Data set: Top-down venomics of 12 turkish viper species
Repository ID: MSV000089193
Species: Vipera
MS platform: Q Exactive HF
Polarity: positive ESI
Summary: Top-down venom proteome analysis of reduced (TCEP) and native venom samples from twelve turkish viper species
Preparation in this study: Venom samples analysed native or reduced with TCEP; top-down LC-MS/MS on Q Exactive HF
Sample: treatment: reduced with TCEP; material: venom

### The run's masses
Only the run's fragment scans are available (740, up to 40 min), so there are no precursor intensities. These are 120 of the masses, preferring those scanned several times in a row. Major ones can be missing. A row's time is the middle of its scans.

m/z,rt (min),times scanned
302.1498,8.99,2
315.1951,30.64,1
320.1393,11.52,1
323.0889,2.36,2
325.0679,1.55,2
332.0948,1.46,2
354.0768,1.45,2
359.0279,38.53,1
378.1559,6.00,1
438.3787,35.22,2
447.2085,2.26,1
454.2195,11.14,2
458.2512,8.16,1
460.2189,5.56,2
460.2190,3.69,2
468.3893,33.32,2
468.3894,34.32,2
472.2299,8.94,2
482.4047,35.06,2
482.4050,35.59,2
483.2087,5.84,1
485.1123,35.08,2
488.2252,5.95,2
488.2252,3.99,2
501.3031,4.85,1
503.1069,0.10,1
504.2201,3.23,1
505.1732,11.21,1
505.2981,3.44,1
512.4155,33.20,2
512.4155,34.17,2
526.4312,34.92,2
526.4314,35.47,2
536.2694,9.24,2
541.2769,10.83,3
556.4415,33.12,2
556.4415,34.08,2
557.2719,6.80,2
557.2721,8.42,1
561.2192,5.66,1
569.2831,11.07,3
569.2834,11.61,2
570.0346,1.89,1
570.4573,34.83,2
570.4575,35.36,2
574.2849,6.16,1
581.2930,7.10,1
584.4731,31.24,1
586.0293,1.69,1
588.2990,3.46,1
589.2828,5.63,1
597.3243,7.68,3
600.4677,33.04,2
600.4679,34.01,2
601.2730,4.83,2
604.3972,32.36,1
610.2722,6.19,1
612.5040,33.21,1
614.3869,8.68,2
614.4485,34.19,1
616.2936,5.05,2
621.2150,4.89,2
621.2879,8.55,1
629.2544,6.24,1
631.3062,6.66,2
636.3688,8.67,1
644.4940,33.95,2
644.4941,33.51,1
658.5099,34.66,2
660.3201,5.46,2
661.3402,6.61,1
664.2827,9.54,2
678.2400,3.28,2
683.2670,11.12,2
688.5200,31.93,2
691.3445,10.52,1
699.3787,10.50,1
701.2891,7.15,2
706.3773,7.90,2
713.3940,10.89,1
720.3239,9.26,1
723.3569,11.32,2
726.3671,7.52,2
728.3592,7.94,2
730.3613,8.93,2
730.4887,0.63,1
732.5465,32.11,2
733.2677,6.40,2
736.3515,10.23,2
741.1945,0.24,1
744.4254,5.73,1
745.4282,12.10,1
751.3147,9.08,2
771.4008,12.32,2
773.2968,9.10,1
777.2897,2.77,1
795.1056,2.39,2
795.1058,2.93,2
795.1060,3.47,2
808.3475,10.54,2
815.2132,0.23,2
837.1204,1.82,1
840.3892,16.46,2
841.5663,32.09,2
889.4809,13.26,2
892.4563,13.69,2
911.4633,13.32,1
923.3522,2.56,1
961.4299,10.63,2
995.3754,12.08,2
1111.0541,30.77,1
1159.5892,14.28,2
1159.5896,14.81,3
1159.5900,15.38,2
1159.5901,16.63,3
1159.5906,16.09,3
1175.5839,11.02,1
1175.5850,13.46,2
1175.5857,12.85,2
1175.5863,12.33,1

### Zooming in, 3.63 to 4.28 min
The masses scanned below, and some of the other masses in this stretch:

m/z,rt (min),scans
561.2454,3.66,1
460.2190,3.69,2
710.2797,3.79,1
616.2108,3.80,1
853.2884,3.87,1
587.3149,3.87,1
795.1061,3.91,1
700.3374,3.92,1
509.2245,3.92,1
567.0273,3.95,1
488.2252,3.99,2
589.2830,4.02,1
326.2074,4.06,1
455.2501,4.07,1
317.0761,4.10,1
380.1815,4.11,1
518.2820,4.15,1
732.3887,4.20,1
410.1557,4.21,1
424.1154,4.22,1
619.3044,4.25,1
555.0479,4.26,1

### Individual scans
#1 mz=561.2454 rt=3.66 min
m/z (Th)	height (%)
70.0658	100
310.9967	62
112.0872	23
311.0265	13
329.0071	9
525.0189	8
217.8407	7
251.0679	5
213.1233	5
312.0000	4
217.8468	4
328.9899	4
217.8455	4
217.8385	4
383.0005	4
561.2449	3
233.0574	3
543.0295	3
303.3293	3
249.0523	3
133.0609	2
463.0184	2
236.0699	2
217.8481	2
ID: Small ions: 112.0872 C5H10N3+, 70.0658 C4H8N+. No confident formula. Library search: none.

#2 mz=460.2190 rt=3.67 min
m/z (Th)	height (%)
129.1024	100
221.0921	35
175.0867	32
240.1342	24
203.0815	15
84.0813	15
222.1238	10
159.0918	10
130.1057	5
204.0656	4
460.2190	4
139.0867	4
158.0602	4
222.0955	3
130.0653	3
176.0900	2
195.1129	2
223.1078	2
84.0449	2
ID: The ion is C22H30N5O6+.
Peaks: 84.0813: C5H10N+; 159.0918: C10H11N2+; 175.0867: C10H11N2O+; 203.0815: C11H11N2O2+; 204.0656: C11H10NO3+; 221.0921: C11H13N2O3+; 222.1238: C11H16N3O2+; 240.1342: C11H18N3O3+; 460.2190: C22H30N5O6+ (precursor)

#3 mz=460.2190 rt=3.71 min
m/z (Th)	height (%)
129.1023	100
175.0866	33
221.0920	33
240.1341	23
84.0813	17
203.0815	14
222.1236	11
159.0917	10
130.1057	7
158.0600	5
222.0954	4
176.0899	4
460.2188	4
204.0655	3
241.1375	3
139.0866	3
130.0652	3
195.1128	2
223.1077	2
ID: The ion is C22H30N5O6+. Class: Carboxylic acids and derivatives.
Peaks: 84.0813: C5H10N+; 158.0600: C10H8NO+; 159.0917: C10H11N2+; 175.0866: C10H11N2O+; 203.0815: C11H11N2O2+; 221.0920: C11H13N2O3+; 222.1236: C11H16N3O2+; 240.1341: C11H18N3O3+; 460.2188: C22H30N5O6+ (precursor)

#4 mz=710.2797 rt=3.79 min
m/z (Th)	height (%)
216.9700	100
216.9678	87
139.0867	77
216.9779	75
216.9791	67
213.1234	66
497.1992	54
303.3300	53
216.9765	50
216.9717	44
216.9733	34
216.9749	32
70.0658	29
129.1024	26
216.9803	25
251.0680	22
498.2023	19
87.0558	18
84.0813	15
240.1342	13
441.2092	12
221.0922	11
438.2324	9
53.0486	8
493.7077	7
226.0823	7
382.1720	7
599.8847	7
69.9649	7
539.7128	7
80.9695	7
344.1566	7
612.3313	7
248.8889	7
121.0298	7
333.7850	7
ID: Small ions: 139.0867 C7H11N2O+, 87.0558 C3H7N2O+, 84.0813 C5H10N+, 70.0658 C4H8N+. No confident formula. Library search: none.

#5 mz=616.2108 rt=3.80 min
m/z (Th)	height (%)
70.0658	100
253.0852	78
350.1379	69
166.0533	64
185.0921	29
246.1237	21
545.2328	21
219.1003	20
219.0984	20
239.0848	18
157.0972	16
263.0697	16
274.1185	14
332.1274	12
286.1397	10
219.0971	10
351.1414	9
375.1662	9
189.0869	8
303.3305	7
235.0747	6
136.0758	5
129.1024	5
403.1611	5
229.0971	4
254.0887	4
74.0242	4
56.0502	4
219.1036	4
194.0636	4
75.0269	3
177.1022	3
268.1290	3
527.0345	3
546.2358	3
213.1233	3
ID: Small ions: 157.0972 C7H13N2O2+, 136.0758 C8H10NO+, 70.0658 C4H8N+. No confident formula. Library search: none.

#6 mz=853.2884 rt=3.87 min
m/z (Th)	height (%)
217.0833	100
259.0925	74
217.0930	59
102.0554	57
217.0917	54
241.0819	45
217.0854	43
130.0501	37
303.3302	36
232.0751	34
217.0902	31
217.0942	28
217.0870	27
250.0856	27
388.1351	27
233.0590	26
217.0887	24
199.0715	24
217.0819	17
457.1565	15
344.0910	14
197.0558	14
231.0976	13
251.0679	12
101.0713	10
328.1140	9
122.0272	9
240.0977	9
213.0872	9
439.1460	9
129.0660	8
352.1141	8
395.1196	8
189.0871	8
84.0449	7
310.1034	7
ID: Small ions: 130.0501 C5H8NO3+, 129.0660 C5H9N2O2+, 102.0554 C4H8NO2+, 101.0713 C4H9N2O+, 84.0449 C4H6NO+. No confident formula. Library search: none.

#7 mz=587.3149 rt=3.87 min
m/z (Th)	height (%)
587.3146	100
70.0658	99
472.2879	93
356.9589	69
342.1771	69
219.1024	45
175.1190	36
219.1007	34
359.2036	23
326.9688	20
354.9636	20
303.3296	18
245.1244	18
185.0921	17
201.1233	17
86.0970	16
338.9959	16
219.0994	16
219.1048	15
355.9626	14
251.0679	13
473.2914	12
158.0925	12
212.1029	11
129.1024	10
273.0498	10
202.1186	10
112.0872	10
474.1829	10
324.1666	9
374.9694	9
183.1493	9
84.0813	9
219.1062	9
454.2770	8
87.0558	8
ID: Small ions: 158.0925 C6H12N3O2+, 112.0872 C5H10N3+, 87.0558 C3H7N2O+, 86.0970 C5H12N+, 84.0813 C5H10N+, 70.0658 C4H8N+. No confident formula. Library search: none.

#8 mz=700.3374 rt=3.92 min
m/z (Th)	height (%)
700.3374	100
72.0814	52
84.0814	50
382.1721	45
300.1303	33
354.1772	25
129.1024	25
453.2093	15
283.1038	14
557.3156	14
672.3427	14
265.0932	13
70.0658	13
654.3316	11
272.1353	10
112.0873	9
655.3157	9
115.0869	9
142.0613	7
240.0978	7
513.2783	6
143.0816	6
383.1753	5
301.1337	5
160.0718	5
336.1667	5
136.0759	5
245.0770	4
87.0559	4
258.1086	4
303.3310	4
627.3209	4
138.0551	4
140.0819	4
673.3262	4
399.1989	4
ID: Small ions: 143.0816 C6H11N2O2+, 142.0613 C5H8N3O2+, 140.0819 C6H10N3O+, 138.0551 C7H8NO2+, 136.0759 C8H10NO+, 115.0869 C5H11N2O+, 112.0873 C5H10N3+, 87.0559 C3H7N2O+, 84.0814 C5H10N+, 72.0814 C4H10N+, 70.0658 C4H8N+. Formula candidates: C36H43FN9O5+ 0.21. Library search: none.

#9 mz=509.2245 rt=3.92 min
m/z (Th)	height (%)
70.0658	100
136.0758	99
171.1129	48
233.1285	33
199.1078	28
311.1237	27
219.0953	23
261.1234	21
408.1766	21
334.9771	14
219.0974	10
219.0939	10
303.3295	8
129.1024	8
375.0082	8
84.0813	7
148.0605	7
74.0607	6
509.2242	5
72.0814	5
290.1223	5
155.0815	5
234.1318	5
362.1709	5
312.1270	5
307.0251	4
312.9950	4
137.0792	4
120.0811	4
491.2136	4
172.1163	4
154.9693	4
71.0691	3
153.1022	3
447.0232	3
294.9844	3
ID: C23H33N4O9+; most likely C23H32N4O9 as [M+H]+. No structure assigned.
Peaks: 70.0658: C4H8N+; 72.0814: C4H10N+; 74.0607: C3H8NO+; 84.0813: C5H10N+; 120.0811: C8H10N+; 136.0758: C8H10NO+; 148.0605: C5H10NO4+; 155.0815: C7H11N2O2+; 171.1129: C8H15N2O2+; 199.1078: C9H15N2O3+; 219.0974: C8H15N2O5+; 233.1285: C13H17N2O2+; 261.1234: C14H17N2O3+; 408.1766: C19H26N3O7+; 509.2242: C23H33N4O9+ (precursor)
Candidates for C23H32N4O9 [M+H]+, with the chance of each: CC(O)C(N)C(=O)N1CCCC1C(=O)NC(Cc1ccc(O)cc1)C(=O)NC(CCC(=O)O)C(=O)O (in silico): 0.20; something else: 0.80

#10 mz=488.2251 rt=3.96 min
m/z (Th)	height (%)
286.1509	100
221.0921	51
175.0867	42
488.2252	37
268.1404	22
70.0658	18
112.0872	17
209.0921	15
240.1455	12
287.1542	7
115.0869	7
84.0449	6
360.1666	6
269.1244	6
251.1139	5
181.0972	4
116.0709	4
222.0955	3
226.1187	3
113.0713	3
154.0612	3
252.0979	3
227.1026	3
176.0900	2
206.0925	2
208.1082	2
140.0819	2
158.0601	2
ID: C22H30N7O6+; most likely C22H29N7O6 as [M+H]+. No structure assigned.
Peaks: 70.0658: C4H8N+; 84.0449: C4H6NO+; 112.0872: C5H10N3+; 115.0869: C5H11N2O+; 116.0709: C5H10NO2+; 175.0867: C10H11N2O+; 181.0972: C9H13N2O2+; 209.0921: C10H13N2O3+; 221.0921: C11H13N2O3+; 251.1139: C11H15N4O3+; 268.1404: C11H18N5O3+; 269.1244: C11H17N4O4+; 286.1509: C11H20N5O4+; 488.2252: C22H30N7O6+ (precursor)
Candidates for C22H29N7O6 [M+H]+, with the chance of each: N=C(N)NCCCC(NC(=O)C1CCC(=O)N1)C(=O)NC(Cc1c[nH]c2ccc(O)cc12)C(=O)O (in silico): 0.21; something else: 0.79

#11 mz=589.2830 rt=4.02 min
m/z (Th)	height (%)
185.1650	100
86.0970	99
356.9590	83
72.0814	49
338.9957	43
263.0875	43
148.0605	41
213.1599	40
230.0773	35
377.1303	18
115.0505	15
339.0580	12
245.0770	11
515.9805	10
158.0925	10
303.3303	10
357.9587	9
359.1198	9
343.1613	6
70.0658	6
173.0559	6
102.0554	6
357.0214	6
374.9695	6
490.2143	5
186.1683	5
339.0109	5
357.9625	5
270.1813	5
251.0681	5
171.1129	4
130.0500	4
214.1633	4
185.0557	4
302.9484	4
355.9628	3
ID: Small ions: 173.0559 C6H9N2O4+, 158.0925 C6H12N3O2+, 148.0605 C5H10NO4+, 115.0505 C4H7N2O2+, 102.0554 C4H8NO2+, 86.0970 C5H12N+, 72.0814 C4H10N+, 70.0658 C4H8N+. No confident formula. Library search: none.

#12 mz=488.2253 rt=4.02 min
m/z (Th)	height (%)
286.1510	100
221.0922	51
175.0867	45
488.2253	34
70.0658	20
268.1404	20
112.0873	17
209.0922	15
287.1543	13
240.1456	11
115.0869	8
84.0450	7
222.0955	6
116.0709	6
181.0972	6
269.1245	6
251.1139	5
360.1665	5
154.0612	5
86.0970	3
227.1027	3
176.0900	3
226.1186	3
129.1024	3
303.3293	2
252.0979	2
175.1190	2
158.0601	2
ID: C22H30N7O6+; most likely C22H29N7O6 as [M+H]+. No structure assigned.
Peaks: 70.0658: C4H8N+; 84.0450: C4H6NO+; 112.0873: C5H10N3+; 115.0869: C5H11N2O+; 116.0709: C5H10NO2+; 154.0612: C6H8N3O2+; 175.0867: C10H11N2O+; 181.0972: C9H13N2O2+; 209.0922: C10H13N2O3+; 221.0922: C11H13N2O3+; 251.1139: C11H15N4O3+; 268.1404: C11H18N5O3+; 269.1245: C11H17N4O4+; 286.1510: C11H20N5O4+; 488.2253: C22H30N7O6+ (precursor)
Candidates for C22H29N7O6 [M+H]+, with the chance of each: N=C(N)NCCCC(NC(=O)C1CCC(=O)N1)C(=O)NC(Cc1c[nH]c2ccc(O)cc12)C(=O)O (in silico): 0.21; something else: 0.79

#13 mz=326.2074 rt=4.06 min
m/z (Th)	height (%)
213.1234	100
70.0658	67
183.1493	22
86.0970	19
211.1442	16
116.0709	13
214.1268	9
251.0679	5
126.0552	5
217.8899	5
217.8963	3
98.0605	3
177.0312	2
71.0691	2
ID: [M+H]+ of C16H27N3O4; a weak lead is Ile-Pro-Pro, CCC(C)C(N)C(=O)N1CCCC1C(=O)N1CCCC1C(=O)O or something close to it.
Peaks: 70.0658: C4H8N+; 86.0970: C5H12N+; 116.0709: C5H10NO2+; 126.0552: C6H8NO2+; 183.1493: C10H19N2O+; 211.1442: C11H19N2O2+; 213.1234: C10H17N2O3+

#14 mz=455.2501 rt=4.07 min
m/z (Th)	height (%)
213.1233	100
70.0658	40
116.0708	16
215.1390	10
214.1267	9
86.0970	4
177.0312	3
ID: The ion is C21H35N4O7+.
Peaks: 70.0658: C4H8N+; 116.0708: C5H10NO2+; 213.1233: C10H17N2O3+; 215.1390: C10H19N2O3+

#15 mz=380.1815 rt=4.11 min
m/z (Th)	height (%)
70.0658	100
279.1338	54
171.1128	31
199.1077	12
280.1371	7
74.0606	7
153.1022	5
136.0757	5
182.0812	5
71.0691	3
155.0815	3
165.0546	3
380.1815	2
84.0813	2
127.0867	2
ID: [M+H]+ of C18H25N3O6; a weak lead is Thr-Pro-Tyr, CC(O)C(N)C(=O)N1CCCC1C(=O)NC(Cc1ccc(O)cc1)C(=O)O or something close to it.
Peaks: 70.0658: C4H8N+; 74.0606: C3H8NO+; 136.0757: C8H10NO+; 153.1022: C8H13N2O+; 171.1128: C8H15N2O2+; 182.0812: C9H12NO3+; 199.1077: C9H15N2O3+; 279.1338: C14H19N2O4+; 380.1815: C18H26N3O6+ (precursor)

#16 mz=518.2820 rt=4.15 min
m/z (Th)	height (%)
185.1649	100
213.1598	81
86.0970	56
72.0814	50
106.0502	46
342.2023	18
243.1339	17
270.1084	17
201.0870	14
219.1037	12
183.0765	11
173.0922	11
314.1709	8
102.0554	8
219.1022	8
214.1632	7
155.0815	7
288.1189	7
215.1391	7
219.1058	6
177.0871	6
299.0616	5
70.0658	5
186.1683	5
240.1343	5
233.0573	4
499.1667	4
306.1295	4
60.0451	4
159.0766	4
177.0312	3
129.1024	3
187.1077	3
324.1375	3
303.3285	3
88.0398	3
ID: Small ions: 173.0922 C7H13N2O3+, 155.0815 C7H11N2O2+, 106.0502 C3H8NO3+, 102.0554 C4H8NO2+, 86.0970 C5H12N+, 72.0814 C4H10N+, 70.0658 C4H8N+. No confident formula. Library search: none.

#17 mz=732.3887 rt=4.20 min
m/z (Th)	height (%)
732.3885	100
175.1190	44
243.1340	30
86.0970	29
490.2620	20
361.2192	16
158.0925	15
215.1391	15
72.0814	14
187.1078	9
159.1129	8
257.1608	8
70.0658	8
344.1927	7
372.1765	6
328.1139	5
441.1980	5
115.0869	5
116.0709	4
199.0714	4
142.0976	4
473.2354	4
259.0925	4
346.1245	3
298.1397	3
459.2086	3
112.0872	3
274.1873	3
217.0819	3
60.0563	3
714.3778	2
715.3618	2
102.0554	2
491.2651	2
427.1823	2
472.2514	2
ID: Small ions: 159.1129 C7H15N2O2+, 158.0925 C6H12N3O2+, 142.0976 C6H12N3O+, 116.0709 C5H10NO2+, 115.0869 C5H11N2O+, 112.0872 C5H10N3+, 102.0554 C4H8NO2+, 86.0970 C5H12N+, 72.0814 C4H10N+, 70.0658 C4H8N+. No confident formula. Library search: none.

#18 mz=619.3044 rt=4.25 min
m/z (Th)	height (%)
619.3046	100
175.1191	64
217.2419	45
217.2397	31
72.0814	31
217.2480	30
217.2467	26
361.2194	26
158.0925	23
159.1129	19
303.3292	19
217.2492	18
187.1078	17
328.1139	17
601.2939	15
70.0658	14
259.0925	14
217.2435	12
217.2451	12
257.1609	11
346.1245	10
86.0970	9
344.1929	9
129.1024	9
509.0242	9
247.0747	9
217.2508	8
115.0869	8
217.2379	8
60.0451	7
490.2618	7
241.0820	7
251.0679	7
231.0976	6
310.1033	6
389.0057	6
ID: Small ions: 159.1129 C7H15N2O2+, 158.0925 C6H12N3O2+, 115.0869 C5H11N2O+, 86.0970 C5H12N+, 72.0814 C4H10N+, 70.0658 C4H8N+. No confident formula. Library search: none.

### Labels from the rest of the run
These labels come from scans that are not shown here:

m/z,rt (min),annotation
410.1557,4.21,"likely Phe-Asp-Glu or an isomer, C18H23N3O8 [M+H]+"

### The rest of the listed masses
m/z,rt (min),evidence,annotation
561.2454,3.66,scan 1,unknown
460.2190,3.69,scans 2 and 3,C22H30N5O6+
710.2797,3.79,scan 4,unknown
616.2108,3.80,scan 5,unknown
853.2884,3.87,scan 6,unknown
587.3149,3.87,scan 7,unknown
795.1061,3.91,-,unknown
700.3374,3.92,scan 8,unknown
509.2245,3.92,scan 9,probably C23H32N4O9 [M+H]+
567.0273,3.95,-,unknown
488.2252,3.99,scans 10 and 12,probably C22H29N7O6 [M+H]+
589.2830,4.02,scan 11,unknown
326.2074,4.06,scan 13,"tentatively Ile-Pro-Pro or an isomer, C16H27N3O4 [M+H]+"
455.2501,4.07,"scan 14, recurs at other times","C21H35N4O7+ (perhaps background, or a peak's tail)"
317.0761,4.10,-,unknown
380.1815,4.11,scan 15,"tentatively Thr-Pro-Tyr or an isomer, C18H25N3O6 [M+H]+"
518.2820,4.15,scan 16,unknown
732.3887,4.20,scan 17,unknown
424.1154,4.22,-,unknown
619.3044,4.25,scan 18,unknown
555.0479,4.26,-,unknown